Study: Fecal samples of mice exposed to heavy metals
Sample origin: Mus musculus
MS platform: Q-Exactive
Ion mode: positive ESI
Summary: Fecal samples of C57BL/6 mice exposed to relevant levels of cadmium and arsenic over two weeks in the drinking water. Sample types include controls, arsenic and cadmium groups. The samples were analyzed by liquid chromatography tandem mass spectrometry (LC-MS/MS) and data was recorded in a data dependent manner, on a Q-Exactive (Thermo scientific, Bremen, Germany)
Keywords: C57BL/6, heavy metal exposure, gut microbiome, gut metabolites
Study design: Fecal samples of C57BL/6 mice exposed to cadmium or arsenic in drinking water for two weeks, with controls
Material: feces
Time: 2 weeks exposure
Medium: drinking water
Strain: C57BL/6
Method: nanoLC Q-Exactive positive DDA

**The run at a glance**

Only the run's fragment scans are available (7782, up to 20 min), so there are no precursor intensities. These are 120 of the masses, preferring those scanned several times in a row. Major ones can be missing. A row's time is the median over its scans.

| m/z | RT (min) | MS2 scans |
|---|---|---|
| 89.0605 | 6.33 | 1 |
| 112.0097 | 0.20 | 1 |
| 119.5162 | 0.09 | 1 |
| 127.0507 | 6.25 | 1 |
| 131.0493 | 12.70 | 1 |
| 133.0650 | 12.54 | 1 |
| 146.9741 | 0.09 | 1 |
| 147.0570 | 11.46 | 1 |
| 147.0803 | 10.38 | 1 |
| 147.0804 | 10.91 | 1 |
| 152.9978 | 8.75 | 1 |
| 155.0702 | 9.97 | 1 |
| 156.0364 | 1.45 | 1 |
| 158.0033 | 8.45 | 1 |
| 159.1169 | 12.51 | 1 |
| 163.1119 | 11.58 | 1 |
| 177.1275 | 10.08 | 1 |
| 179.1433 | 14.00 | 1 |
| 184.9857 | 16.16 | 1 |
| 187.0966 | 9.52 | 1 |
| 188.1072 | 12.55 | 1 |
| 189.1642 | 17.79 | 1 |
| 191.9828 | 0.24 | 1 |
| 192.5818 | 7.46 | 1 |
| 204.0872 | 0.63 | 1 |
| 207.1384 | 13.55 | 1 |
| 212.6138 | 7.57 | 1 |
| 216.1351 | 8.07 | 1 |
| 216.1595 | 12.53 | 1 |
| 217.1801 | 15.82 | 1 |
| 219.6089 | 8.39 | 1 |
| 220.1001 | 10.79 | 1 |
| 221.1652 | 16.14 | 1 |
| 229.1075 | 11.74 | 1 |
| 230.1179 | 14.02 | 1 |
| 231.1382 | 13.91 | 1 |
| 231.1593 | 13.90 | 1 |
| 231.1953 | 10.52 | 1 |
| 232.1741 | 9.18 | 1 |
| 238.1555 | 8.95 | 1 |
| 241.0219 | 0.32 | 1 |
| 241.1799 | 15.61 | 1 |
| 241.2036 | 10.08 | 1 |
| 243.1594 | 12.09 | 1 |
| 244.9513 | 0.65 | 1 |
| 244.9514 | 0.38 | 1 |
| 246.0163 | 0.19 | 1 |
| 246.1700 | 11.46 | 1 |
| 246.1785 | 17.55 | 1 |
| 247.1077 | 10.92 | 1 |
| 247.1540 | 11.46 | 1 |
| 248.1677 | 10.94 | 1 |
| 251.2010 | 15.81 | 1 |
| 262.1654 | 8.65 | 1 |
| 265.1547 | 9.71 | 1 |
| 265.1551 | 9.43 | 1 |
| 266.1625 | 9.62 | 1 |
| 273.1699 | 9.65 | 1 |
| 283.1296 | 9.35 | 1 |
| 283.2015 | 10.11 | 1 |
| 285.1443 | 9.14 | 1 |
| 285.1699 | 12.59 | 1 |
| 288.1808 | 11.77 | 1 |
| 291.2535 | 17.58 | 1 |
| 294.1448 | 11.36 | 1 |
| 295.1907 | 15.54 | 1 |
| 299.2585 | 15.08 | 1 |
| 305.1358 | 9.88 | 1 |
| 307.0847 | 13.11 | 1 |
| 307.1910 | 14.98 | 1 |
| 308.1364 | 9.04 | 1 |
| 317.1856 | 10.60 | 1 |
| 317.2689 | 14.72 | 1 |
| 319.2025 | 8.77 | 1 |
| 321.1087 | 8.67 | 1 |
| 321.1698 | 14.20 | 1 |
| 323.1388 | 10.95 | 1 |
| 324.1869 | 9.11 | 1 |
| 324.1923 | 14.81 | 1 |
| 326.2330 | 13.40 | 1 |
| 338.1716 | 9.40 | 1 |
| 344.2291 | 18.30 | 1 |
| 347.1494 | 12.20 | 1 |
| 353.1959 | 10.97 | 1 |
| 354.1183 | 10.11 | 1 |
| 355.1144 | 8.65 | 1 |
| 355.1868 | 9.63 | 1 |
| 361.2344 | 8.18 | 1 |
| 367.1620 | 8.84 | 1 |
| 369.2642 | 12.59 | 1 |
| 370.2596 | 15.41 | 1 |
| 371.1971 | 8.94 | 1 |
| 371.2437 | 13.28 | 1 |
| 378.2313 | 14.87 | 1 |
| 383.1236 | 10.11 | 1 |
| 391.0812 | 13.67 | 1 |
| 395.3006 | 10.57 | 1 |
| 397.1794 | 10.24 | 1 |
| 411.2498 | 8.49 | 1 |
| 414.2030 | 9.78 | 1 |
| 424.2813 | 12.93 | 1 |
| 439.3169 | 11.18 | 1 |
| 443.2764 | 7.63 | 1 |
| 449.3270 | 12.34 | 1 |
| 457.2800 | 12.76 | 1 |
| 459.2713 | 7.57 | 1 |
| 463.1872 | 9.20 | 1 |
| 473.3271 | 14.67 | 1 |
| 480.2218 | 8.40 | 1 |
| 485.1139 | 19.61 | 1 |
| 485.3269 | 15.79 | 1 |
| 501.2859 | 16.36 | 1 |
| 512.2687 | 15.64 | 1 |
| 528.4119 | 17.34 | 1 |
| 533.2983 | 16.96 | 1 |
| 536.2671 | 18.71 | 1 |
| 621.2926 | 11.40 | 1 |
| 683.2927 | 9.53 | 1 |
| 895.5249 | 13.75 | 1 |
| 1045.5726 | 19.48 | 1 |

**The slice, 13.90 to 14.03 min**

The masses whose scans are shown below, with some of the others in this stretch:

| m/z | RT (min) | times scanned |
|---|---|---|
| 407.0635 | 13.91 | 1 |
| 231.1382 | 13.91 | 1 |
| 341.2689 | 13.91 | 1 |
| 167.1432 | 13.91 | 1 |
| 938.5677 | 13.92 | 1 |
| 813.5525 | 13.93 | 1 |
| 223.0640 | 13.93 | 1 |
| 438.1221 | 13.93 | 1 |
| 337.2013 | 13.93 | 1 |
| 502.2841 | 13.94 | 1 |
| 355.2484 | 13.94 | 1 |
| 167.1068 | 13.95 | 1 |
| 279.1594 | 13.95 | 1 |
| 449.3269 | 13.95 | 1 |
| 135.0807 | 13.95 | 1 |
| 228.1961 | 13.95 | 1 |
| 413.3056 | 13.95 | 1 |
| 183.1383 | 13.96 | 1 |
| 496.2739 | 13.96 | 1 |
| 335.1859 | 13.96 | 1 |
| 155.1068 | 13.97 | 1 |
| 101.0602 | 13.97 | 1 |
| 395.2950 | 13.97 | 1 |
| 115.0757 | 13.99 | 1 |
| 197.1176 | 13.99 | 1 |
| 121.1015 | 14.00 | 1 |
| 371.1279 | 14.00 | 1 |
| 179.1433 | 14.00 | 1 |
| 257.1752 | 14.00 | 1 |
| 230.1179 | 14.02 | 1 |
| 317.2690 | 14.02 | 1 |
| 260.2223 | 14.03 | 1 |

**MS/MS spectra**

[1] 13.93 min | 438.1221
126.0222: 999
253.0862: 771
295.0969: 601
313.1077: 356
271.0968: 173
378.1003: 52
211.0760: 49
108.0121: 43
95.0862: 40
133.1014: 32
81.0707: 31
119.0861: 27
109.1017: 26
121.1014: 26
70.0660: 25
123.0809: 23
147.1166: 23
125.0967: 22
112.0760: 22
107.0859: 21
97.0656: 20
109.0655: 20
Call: Ion formula C20H24NO8S+; adduct and structure open. Estimated probability 0.94.
Fragment ions:
313.1077 C18H17O5+
295.0969 C18H15O4+
271.0968 C16H15O4+
253.0862 C16H13O3+
211.0760 C14H11O2+
126.0222 C2H8NO3S+
108.0121 C2H6NO2S+

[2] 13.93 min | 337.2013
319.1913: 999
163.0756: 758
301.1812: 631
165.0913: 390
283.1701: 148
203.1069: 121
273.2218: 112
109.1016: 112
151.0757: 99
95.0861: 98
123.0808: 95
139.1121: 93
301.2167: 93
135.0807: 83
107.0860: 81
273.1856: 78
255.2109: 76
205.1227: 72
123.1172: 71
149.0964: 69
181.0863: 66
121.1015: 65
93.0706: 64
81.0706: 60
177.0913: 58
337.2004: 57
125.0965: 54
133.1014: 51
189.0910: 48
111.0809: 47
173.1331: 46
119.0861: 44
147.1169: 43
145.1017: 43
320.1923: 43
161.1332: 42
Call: Ion formula C19H29O5+; adduct and structure open. Estimated probability 1.00.
Fragment ions:
337.2004 C19H29O5+ (precursor)
319.1913 C19H27O4+ (loss of H2O)
301.1812 C19H25O3+ (loss of 2 H2O)
283.1701 C19H23O2+ (loss of 3 H2O)
273.1856 C18H25O2+ (loss of CH2O2 + H2O)
205.1227 C13H17O2+
203.1069 C13H15O2+
189.0910 C12H13O2+
181.0863 C10H13O3+
177.0913 C11H13O2+
173.1331 C13H17+
165.0913 C10H13O2+
163.0756 C10H11O2+
161.1332 C12H17+
151.0757 C9H11O2+
149.0964 C10H13O+
147.1169 C11H15+
145.1017 C11H13+
139.1121 C9H15O+
135.0807 C9H11O+
133.1014 C10H13+
125.0965 C8H13O+
123.1172 C9H15+
123.0808 C8H11O+
121.1015 C9H13+
119.0861 C9H11+
111.0809 C7H11O+
109.1016 C8H13+
107.0860 C8H11+
95.0861 C7H11+
93.0706 C7H9+
81.0706 C6H9+

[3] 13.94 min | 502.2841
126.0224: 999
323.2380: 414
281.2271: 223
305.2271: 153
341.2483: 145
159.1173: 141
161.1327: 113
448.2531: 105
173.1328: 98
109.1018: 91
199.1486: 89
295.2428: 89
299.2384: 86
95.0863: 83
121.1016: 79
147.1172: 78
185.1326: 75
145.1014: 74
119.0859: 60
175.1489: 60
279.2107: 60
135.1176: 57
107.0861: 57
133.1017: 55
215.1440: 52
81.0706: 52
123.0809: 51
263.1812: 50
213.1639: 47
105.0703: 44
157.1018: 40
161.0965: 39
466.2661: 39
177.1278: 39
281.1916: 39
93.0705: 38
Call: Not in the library, but it fragments like taurohyocholic acid (CC(CCC(=O)NCCS(=O)(=O)O)C1CCC2C3C(O)C(O)C4CC(O)CCC4(C)C3CCC12C) offset by -14.0157 = -CH2. 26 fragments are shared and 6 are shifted. So [M+H]+ of C25H43NO7S. The formula is firmer than the structure.
Fragment ions:
323.2380 C23H31O+
305.2271 C23H29+
213.1639 C16H21+
199.1486 C15H19+
185.1326 C14H17+
177.1278 C12H17O+
175.1489 C13H19+
173.1328 C13H17+
161.1327 C12H17+
161.0965 C11H13O+
159.1173 C12H15+
157.1018 C12H13+
147.1172 C11H15+
145.1014 C11H13+
135.1176 C10H15+
133.1017 C10H13+
126.0224 C2H8NO3S+
123.0809 C8H11O+
121.1016 C9H13+
119.0859 C9H11+
109.1018 C8H13+
107.0861 C8H11+
105.0703 C8H9+
95.0863 C7H11+
93.0705 C7H9+
81.0706 C6H9+

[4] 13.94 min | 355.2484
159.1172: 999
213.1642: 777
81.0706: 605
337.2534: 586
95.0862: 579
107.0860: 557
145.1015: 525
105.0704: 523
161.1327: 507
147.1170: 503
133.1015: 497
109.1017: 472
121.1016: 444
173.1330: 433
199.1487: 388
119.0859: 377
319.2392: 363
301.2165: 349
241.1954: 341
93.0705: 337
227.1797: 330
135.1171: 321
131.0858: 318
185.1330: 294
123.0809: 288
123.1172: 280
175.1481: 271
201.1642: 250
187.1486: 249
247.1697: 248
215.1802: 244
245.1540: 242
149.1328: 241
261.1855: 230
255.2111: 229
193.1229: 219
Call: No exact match. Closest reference: Muricholic acid, CC(CCC(=O)O)C1CCC2C3C(O)C(O)C4CC(O)CCC4(C)C3CCC12C ([M+H]+ 409.2949), shifted by -54.0470 (-C4H6). 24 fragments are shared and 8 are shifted. So [M+H]+ of C20H34O5. The formula is firmer than the structure.
Fragment ions:
301.2165 C20H29O2+ (loss of 3 H2O)
255.2111 C19H27+
241.1954 C18H25+
227.1797 C17H23+
187.1486 C14H19+
185.1330 C14H17+
175.1481 C13H19+
173.1330 C13H17+
161.1327 C12H17+
159.1172 C12H15+
149.1328 C11H17+
147.1170 C11H15+
145.1015 C11H13+
135.1171 C10H15+
133.1015 C10H13+
131.0858 C10H11+
123.0809 C8H11O+
121.1016 C9H13+
119.0859 C9H11+
109.1017 C8H13+
107.0860 C8H11+
105.0704 C8H9+
95.0862 C7H11+
93.0705 C7H9+
81.0706 C6H9+

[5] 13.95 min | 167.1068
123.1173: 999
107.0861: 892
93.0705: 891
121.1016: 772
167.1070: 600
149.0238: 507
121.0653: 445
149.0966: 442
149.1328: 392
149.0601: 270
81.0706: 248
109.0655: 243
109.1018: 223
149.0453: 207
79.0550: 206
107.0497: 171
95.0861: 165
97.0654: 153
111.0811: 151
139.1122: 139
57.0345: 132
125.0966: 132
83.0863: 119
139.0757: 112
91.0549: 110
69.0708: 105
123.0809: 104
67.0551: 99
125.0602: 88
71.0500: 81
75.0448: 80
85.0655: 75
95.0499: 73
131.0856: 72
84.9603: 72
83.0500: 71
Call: Ion formula C10H15O2+; adduct and structure open. Estimated probability 1.00.
Fragment ions:
167.1070 C10H15O2+ (precursor)
149.0966 C10H13O+ (loss of H2O)
139.1122 C9H15O+ (loss of CO)
139.0757 C8H11O2+ (loss of C2H4)
131.0856 C10H11+ (loss of 2 H2O)
125.0966 C8H13O+ (loss of C2H2O)
125.0602 C7H9O2+ (loss of C3H6)
123.1173 C9H15+ (loss of CO2)
123.0809 C8H11O+ (loss of C2H4O)
121.1016 C9H13+ (loss of CH2O2)
121.0653 C8H9O+ (loss of C2H6O)
111.0811 C7H11O+ (loss of C3H4O)
109.1018 C8H13+ (loss of C2H2O2)
109.0655 C7H9O+ (loss of C3H6O)
107.0861 C8H11+ (loss of C2H4O2)
107.0497 C7H7O+ (loss of C3H8O)
97.0654 C6H9O+ (loss of C4H6O)
95.0861 C7H11+ (loss of C3H4O2)
95.0499 C6H7O+ (loss of C4H8O)
93.0705 C7H9+ (loss of C3H6O2)
91.0549 C7H7+ (loss of C3H8O2)
85.0655 C5H9O+ (loss of C5H6O)
83.0863 C6H11+ (loss of C4H4O2)
83.0500 C5H7O+ (loss of C5H8O)
81.0706 C6H9+ (loss of C4H6O2)
79.0550 C6H7+ (loss of C4H8O2)
75.0448 C3H7O2+ (loss of C7H8)
71.0500 C4H7O+ (loss of C6H8O)
69.0708 C5H9+ (loss of C5H6O2)
67.0551 C5H7+
57.0345 C3H5O+

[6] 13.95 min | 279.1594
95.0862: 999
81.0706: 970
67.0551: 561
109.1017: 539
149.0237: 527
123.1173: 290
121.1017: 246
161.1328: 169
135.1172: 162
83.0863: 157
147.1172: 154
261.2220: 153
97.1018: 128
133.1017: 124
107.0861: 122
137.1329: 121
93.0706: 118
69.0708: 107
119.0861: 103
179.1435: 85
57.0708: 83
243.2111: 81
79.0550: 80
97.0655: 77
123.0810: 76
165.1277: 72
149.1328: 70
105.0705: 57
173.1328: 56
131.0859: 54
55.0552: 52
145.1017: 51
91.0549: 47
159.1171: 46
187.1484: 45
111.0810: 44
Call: Likely formula C16H22O4 ([M+H]+, ion C16H23O4+). Estimated probability 0.99.
Fragment ions:
187.1484 C14H19+ (loss of C2H4O4)
179.1435 C12H19O+
173.1328 C13H17+
165.1277 C11H17O+
161.1328 C12H17+
159.1171 C12H15+
149.1328 C11H17+
149.0237 C8H5O3+
147.1172 C11H15+
145.1017 C11H13+
137.1329 C10H17+
135.1172 C10H15+
133.1017 C10H13+
131.0859 C10H11+
123.1173 C9H15+
123.0810 C8H11O+
121.1017 C9H13+
119.0861 C9H11+
111.0810 C7H11O+
109.1017 C8H13+
107.0861 C8H11+
105.0705 C8H9+
97.1018 C7H13+
97.0655 C6H9O+
95.0862 C7H11+
93.0706 C7H9+
91.0549 C7H7+
83.0863 C6H11+
81.0706 C6H9+
79.0550 C6H7+
69.0708 C5H9+
67.0551 C5H7+
57.0708 C4H9+
55.0552 C4H7+

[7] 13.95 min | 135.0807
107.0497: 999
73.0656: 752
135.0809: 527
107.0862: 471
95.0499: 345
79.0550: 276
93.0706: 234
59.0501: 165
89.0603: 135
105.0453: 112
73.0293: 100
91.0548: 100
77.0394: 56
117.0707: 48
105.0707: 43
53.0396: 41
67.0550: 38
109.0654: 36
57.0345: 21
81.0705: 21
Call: Ion formula C9H11O+; adduct and structure open. Estimated probability 1.00.
Fragment ions:
135.0809 C9H11O+ (precursor)
117.0707 C9H9+ (loss of H2O)
107.0862 C8H11+ (loss of CO)
107.0497 C7H7O+ (loss of C2H4)
105.0707 C8H9+ (loss of CH2O)
95.0499 C6H7O+ (loss of C3H4)
93.0706 C7H9+ (loss of C2H2O)
91.0548 C7H7+ (loss of C2H4O)
79.0550 C6H7+ (loss of C3H4O)
77.0394 C6H5+ (loss of C3H6O)
59.0501 C3H7O+ (loss of C6H4)
53.0396 C4H5+ (loss of C5H6O)

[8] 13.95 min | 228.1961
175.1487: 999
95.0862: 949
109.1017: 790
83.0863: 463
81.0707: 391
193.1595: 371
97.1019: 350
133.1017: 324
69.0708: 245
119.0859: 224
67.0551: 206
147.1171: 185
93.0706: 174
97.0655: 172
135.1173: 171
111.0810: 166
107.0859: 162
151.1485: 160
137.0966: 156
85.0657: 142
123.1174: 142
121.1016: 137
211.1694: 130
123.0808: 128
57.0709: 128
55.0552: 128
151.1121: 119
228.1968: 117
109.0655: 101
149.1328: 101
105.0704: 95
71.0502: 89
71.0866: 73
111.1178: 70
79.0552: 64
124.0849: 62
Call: Ion formula C13H26NO2+; adduct and structure open. Estimated probability 1.00. Class: Fatty Acyls.
Fragment ions:
228.1968 C13H26NO2+ (precursor)
211.1694 C13H23O2+ (loss of NH3)
193.1595 C13H21O+ (loss of H2O + NH3)
175.1487 C13H19+ (loss of 2 H2O + NH3)
151.1485 C11H19+ (loss of C2H7NO2)
151.1121 C10H15O+
149.1328 C11H17+
147.1171 C11H15+
135.1173 C10H15+
133.1017 C10H13+
123.1174 C9H15+
123.0808 C8H11O+
121.1016 C9H13+
119.0859 C9H11+
111.1178 C8H15+
111.0810 C7H11O+
109.1017 C8H13+
109.0655 C7H9O+
107.0859 C8H11+
105.0704 C8H9+
97.1019 C7H13+
97.0655 C6H9O+
95.0862 C7H11+
93.0706 C7H9+
85.0657 C5H9O+
83.0863 C6H11+
81.0707 C6H9+
79.0552 C6H7+
71.0866 C5H11+
71.0502 C4H7O+
69.0708 C5H9+
67.0551 C5H7+
57.0709 C4H9+
55.0552 C4H7+

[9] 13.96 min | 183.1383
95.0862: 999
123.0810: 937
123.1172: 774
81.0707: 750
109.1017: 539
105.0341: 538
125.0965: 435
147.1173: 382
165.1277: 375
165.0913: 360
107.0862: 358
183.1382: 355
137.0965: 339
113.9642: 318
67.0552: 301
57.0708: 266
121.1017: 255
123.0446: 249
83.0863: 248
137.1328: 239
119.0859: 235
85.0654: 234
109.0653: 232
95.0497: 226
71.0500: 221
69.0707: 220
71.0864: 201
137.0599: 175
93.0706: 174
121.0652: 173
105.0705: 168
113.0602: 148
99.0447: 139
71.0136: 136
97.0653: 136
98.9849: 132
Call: Likely formula C11H18O2 ([M+H]+, ion C11H19O2+). Estimated probability 0.95.
Fragment ions:
183.1382 C11H19O2+ (precursor)
165.1277 C11H17O+ (loss of H2O)
147.1173 C11H15+ (loss of 2 H2O)
137.1328 C10H17+ (loss of CH2O2)
137.0965 C9H13O+ (loss of C2H6O)
125.0965 C8H13O+ (loss of C3H6O)
123.1172 C9H15+ (loss of C2H4O2)
123.0810 C8H11O+ (loss of C3H8O)
121.1017 C9H13+ (loss of C2H6O2)
121.0652 C8H9O+
119.0859 C9H11+
113.0602 C6H9O2+ (loss of C5H10)
109.1017 C8H13+ (loss of C3H6O2)
109.0653 C7H9O+ (loss of C4H10O)
107.0862 C8H11+ (loss of C3H8O2)
105.0705 C8H9+
99.0447 C5H7O2+ (loss of C6H12)
97.0653 C6H9O+ (loss of C5H10O)
95.0862 C7H11+ (loss of C4H8O2)
95.0497 C6H7O+ (loss of C5H12O)
93.0706 C7H9+ (loss of C4H10O2)
85.0654 C5H9O+ (loss of C6H10O)
83.0863 C6H11+
81.0707 C6H9+
71.0864 C5H11+
71.0500 C4H7O+
71.0136 C3H3O2+
69.0707 C5H9+
67.0552 C5H7+
57.0708 C4H9+

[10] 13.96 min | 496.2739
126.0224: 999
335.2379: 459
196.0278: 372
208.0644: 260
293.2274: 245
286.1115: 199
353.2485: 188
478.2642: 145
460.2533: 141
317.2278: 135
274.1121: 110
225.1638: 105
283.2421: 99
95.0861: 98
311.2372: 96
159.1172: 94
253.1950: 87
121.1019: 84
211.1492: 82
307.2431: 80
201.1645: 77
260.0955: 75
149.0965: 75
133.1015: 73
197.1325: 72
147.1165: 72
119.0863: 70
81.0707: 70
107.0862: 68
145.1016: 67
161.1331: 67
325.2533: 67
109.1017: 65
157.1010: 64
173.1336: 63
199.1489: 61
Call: Ion formula C26H42NO6S+; adduct and structure open. Estimated probability 0.99. Class: Steroids and steroid derivatives.
Fragment ions:
478.2642 C26H40NO5S+ (loss of H2O)
460.2533 C26H38NO4S+ (loss of 2 H2O)
353.2485 C24H33O2+
335.2379 C24H31O+
325.2533 C23H33O+
317.2278 C24H29+
311.2372 C22H31O+
307.2431 C23H31+
293.2274 C22H29+
286.1115 C13H20NO4S+
283.2421 C21H31+
274.1121 C12H20NO4S+
260.0955 C11H18NO4S+
225.1638 C17H21+
211.1492 C16H19+
208.0644 C7H14NO4S+
201.1645 C15H21+
199.1489 C15H19+
197.1325 C15H17+
196.0278 C5H10NO5S+
173.1336 C13H17+
161.1331 C12H17+
159.1172 C12H15+
157.1010 C12H13+
149.0965 C10H13O+
147.1165 C11H15+
145.1016 C11H13+
133.1015 C10H13+
126.0224 C2H8NO3S+
121.1019 C9H13+
119.0863 C9H11+
109.1017 C8H13+
107.0862 C8H11+
95.0861 C7H11+
81.0707 C6H9+

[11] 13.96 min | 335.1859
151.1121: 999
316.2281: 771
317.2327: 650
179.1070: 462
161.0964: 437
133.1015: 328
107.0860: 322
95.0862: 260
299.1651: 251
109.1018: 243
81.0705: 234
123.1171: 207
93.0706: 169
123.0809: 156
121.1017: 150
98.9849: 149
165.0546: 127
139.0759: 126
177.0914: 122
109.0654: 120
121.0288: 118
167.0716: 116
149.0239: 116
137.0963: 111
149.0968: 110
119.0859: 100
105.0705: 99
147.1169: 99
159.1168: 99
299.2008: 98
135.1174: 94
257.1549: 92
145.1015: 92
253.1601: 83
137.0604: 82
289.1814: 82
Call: Ion formula C19H27O5+; adduct and structure open. Estimated probability 0.99.
Fragment ions:
299.1651 C19H23O3+ (loss of 2 H2O)
289.1814 C18H25O3+ (loss of CH2O2)
257.1549 C17H21O2+ (loss of C2H6O3)
253.1601 C18H21O+
179.1070 C11H15O2+
177.0914 C11H13O2+
167.0716 C9H11O3+
165.0546 C9H9O3+
161.0964 C11H13O+
159.1168 C12H15+
151.1121 C10H15O+
149.0968 C10H13O+
149.0239 C8H5O3+
147.1169 C11H15+
145.1015 C11H13+
139.0759 C8H11O2+
137.0963 C9H13O+
137.0604 C8H9O2+
135.1174 C10H15+
133.1015 C10H13+
123.1171 C9H15+
123.0809 C8H11O+
121.1017 C9H13+
121.0288 C7H5O2+
119.0859 C9H11+
109.1018 C8H13+
109.0654 C7H9O+
107.0860 C8H11+
105.0705 C8H9+
95.0862 C7H11+
93.0706 C7H9+
81.0705 C6H9+

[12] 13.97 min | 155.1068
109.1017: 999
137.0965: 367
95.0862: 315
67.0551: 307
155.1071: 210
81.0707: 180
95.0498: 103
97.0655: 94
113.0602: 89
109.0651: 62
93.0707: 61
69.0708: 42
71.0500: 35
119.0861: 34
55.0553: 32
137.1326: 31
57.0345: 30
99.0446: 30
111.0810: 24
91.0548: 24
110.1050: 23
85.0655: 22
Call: Ion formula C9H15O2+; adduct and structure open. Estimated probability 1.00.
Fragment ions:
155.1071 C9H15O2+ (precursor)
137.0965 C9H13O+ (loss of H2O)
113.0602 C6H9O2+ (loss of C3H6)
109.1017 C8H13+ (loss of CH2O2)
109.0651 C7H9O+ (loss of C2H6O)
97.0655 C6H9O+ (loss of C3H6O)
95.0862 C7H11+ (loss of C2H4O2)
95.0498 C6H7O+ (loss of C3H8O)
93.0707 C7H9+ (loss of C2H6O2)
81.0707 C6H9+ (loss of C3H6O2)
69.0708 C5H9+ (loss of C4H6O2)
67.0551 C5H7+ (loss of C4H8O2)

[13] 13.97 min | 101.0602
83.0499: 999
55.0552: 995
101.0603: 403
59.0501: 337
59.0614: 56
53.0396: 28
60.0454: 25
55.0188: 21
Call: Likely formula C5H8O2 ([M+H]+, ion C5H9O2+). Estimated probability 0.96. Class: Lactones.
Chance of each structure for C5H8O2 [M+H]+:
5-valerolactone, O=C1CCCCO1 47%
pent-2-enoic acid, CCC=CC(=O)O 9%
4-ethyloxetan-2-one, CCC1CC(=O)O1 5%
none of these 39%
Fragment ions:
101.0603 C5H9O2+ (precursor)
83.0499 C5H7O+ (loss of H2O)
59.0501 C3H7O+ (loss of C2H2O)
55.0552 C4H7+ (loss of CH2O2)

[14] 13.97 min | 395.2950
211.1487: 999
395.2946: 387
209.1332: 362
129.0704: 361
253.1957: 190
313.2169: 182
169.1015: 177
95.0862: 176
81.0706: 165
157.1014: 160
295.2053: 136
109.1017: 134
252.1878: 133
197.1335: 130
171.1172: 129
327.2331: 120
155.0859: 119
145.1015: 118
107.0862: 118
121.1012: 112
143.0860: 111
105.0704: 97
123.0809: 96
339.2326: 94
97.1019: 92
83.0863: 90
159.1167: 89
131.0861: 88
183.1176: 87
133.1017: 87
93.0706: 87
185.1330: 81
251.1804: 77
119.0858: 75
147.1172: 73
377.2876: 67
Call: Ion formula C27H39O2+; adduct and structure open. Estimated probability 0.99. Class: Steroids and steroid derivatives.
Fragment ions:
395.2946 C27H39O2+ (precursor)
339.2326 C23H31O2+ (loss of C4H8)
327.2331 C22H31O2+ (loss of C5H8)
313.2169 C21H29O2+ (loss of C6H10)
253.1957 C19H25+
252.1878 C19H24+•
251.1804 C19H23+
211.1487 C16H19+
209.1332 C16H17+
197.1335 C15H17+
185.1330 C14H17+
183.1176 C14H15+
171.1172 C13H15+
169.1015 C13H13+
159.1167 C12H15+
157.1014 C12H13+
155.0859 C12H11+
147.1172 C11H15+
145.1015 C11H13+
143.0860 C11H11+
133.1017 C10H13+
131.0861 C10H11+
129.0704 C10H9+
123.0809 C8H11O+
121.1012 C9H13+
119.0858 C9H11+
109.1017 C8H13+
107.0862 C8H11+
105.0704 C8H9+
97.1019 C7H13+
95.0862 C7H11+
93.0706 C7H9+
83.0863 C6H11+
81.0706 C6H9+

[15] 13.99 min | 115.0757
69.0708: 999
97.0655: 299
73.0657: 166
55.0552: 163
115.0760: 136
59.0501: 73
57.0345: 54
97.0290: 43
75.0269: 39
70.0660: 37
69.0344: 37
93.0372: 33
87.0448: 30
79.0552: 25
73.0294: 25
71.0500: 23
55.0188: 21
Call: Likely formula C6H10O2 ([M+H]+, ion C6H11O2+). Estimated probability 0.99. Class: Lactones.
Fragment ions:
115.0760 C6H11O2+ (precursor)
97.0655 C6H9O+ (loss of H2O)
73.0657 C4H9O+ (loss of C2H2O)
69.0708 C5H9+ (loss of CH2O2)
59.0501 C3H7O+ (loss of C3H4O)
57.0345 C3H5O+ (loss of C3H6O)
55.0552 C4H7+ (loss of C2H4O2)

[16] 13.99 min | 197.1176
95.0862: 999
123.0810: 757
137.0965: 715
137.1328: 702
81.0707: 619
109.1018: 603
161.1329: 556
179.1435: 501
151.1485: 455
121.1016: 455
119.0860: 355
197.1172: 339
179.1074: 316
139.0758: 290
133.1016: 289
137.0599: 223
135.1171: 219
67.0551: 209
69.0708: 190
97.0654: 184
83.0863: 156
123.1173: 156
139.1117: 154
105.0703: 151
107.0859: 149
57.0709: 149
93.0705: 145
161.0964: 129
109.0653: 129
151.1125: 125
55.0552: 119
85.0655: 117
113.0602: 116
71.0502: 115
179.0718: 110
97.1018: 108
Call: Ion formula C11H17O3+; adduct and structure open. Estimated probability 1.00.
Fragment ions:
197.1172 C11H17O3+ (precursor)
179.1074 C11H15O2+ (loss of H2O)
161.0964 C11H13O+ (loss of 2 H2O)
151.1125 C10H15O+ (loss of CH2O2)
139.1117 C9H15O+ (loss of C2H2O2)
139.0758 C8H11O2+ (loss of C3H6O)
137.0965 C9H13O+ (loss of C2H4O2)
137.0599 C8H9O2+ (loss of C3H8O)
135.1171 C10H15+ (loss of CH2O3)
133.1016 C10H13+ (loss of CH2O2 + H2O)
123.1173 C9H15+ (loss of C2H2O3)
123.0810 C8H11O+ (loss of C3H6O2)
121.1016 C9H13+ (loss of C2H4O3)
119.0860 C9H11+ (loss of C2H6O3)
113.0602 C6H9O2+ (loss of C5H8O)
109.1018 C8H13+ (loss of C3H4O3)
109.0653 C7H9O+ (loss of C4H8O2)
107.0859 C8H11+ (loss of C3H6O3)
105.0703 C8H9+ (loss of C3H8O3)
97.1018 C7H13+
97.0654 C6H9O+
95.0862 C7H11+
93.0705 C7H9+
85.0655 C5H9O+
83.0863 C6H11+
81.0707 C6H9+
71.0502 C4H7O+
69.0708 C5H9+
67.0551 C5H7+
57.0709 C4H9+
55.0552 C4H7+

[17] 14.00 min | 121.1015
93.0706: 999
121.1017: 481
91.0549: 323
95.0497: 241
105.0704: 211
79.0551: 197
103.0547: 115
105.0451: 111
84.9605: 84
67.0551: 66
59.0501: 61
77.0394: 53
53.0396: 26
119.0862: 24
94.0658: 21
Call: Ion formula C9H13+; adduct and structure open. Estimated probability 1.00.
Chance of each structure for C9H14O [M+H-H2O]+:
2-methylocta-3,5,7-trien-2-ol, C=CC=CC=CC(C)(C)O 13%
nona-3,5,7-trien-2-ol, CC=CC=CC=CC(C)O 9%
2,6-dimethylhept-5-en-3-yn-2-ol, CC(C)=CC#CC(C)(C)O 4%
none of these 74%
Fragment ions:
121.1017 C9H13+ (precursor)
105.0704 C8H9+ (loss of CH4)
93.0706 C7H9+ (loss of C2H4)
91.0549 C7H7+ (loss of C2H6)
79.0551 C6H7+ (loss of C3H6)
77.0394 C6H5+ (loss of C3H8)
67.0551 C5H7+ (loss of C4H6)

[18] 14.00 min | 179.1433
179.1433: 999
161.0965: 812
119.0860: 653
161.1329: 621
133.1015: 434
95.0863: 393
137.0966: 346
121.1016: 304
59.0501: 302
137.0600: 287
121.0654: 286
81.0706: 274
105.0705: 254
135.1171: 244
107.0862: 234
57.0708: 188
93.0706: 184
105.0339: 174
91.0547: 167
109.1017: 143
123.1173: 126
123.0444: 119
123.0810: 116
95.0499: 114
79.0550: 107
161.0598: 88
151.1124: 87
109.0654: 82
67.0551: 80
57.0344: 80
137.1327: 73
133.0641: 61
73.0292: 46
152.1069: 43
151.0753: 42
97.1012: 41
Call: Ion formula C12H19O+; adduct and structure open. Estimated probability 1.00.
Fragment ions:
179.1433 C12H19O+ (precursor)
161.1329 C12H17+ (loss of H2O)
151.1124 C10H15O+ (loss of C2H4)
137.1327 C10H17+ (loss of C2H2O)
137.0966 C9H13O+ (loss of C3H6)
135.1171 C10H15+ (loss of C2H4O)
133.1015 C10H13+ (loss of C2H6O)
123.1173 C9H15+ (loss of C3H4O)
123.0810 C8H11O+ (loss of C4H8)
121.1016 C9H13+ (loss of C3H6O)
121.0654 C8H9O+ (loss of C4H10)
119.0860 C9H11+ (loss of C3H8O)
109.1017 C8H13+ (loss of C4H6O)
109.0654 C7H9O+ (loss of C5H10)
107.0862 C8H11+ (loss of C4H8O)
105.0705 C8H9+ (loss of C4H10O)
97.1012 C7H13+ (loss of C5H6O)
95.0863 C7H11+ (loss of C5H8O)
95.0499 C6H7O+ (loss of C6H12)
93.0706 C7H9+ (loss of C5H10O)
91.0547 C7H7+ (loss of C5H12O)
81.0706 C6H9+ (loss of C6H10O)
79.0550 C6H7+
67.0551 C5H7+
59.0501 C3H7O+
57.0708 C4H9+
57.0344 C3H5O+

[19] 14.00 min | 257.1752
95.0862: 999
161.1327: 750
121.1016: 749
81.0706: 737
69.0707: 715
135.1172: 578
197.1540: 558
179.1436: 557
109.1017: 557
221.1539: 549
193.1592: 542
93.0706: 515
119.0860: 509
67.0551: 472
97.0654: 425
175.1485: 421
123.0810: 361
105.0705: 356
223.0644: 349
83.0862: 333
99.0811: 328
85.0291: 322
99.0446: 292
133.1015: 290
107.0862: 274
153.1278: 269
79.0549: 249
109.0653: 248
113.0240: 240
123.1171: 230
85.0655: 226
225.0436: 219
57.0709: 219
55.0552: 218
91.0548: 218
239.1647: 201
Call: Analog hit: Nephrosteranic acid | CCCCCCCCCCCC1OC(=O)C(C)C1C(=O)O | [M+H]+ | delta -42.0470 | -C3H6. 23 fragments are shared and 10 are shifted. Ion C14H25O4+, neutral C14H24O4. The link is tentative.
Fragment ions:
239.1647 C14H23O3+ (loss of H2O)
221.1539 C14H21O2+ (loss of 2 H2O)
193.1592 C13H21O+ (loss of CH2O2 + H2O)
175.1485 C13H19+
161.1327 C12H17+
135.1172 C10H15+
133.1015 C10H13+
123.1171 C9H15+
123.0810 C8H11O+
121.1016 C9H13+
119.0860 C9H11+
113.0240 C5H5O3+
109.1017 C8H13+
109.0653 C7H9O+
107.0862 C8H11+
105.0705 C8H9+
97.0654 C6H9O+
95.0862 C7H11+
93.0706 C7H9+
91.0548 C7H7+
83.0862 C6H11+
81.0706 C6H9+
79.0549 C6H7+
69.0707 C5H9+
67.0551 C5H7+
57.0709 C4H9+
55.0552 C4H7+

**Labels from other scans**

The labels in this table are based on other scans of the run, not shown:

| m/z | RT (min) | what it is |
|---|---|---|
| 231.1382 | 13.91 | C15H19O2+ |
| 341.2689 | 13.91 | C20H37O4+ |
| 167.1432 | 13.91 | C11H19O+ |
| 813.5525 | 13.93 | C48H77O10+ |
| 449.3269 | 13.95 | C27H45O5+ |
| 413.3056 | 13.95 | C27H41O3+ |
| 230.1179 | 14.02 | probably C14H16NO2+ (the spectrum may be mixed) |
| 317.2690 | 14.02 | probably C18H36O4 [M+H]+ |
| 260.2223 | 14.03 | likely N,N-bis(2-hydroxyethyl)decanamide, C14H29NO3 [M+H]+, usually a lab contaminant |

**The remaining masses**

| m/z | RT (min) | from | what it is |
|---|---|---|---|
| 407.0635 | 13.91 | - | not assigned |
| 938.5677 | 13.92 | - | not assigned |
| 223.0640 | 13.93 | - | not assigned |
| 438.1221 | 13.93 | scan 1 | C20H24NO8S+ |
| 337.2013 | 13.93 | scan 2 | C19H29O5+ |
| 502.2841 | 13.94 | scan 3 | probably C25H43NO7S [M+H]+ |
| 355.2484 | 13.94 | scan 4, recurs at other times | probably C20H34O5 [M+H]+ (perhaps background, or a peak's tail) |
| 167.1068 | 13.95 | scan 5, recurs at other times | C10H15O2+ (perhaps background, or a peak's tail) |
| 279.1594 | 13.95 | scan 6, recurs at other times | probably C16H22O4 [M+H]+ (perhaps background, or a peak's tail) |
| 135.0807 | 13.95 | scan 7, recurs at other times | C9H11O+ (perhaps background, or a peak's tail) |
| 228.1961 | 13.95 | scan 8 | C13H26NO2+ |
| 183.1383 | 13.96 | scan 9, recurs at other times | probably C11H18O2 [M+H]+ (perhaps background, or a peak's tail) |
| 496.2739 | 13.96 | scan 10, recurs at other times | C26H42NO6S+ (perhaps background, or a peak's tail) |
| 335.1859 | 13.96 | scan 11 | C19H27O5+ |
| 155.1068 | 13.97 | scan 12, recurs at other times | C9H15O2+ (perhaps background, or a peak's tail) |
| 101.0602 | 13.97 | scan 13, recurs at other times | probably C5H8O2 [M+H]+ (perhaps background, or a peak's tail) |
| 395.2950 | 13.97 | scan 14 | C27H39O2+ |
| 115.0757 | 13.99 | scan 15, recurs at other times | probably C6H10O2 [M+H]+ (perhaps background, or a peak's tail) |
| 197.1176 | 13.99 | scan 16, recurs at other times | C11H17O3+ (perhaps background, or a peak's tail) |
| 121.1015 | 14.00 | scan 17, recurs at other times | C9H13+ (perhaps background, or a peak's tail) |
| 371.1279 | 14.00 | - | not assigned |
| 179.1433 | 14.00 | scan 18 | C12H19O+ |
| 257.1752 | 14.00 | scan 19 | probably C14H24O4 [M+H]+ |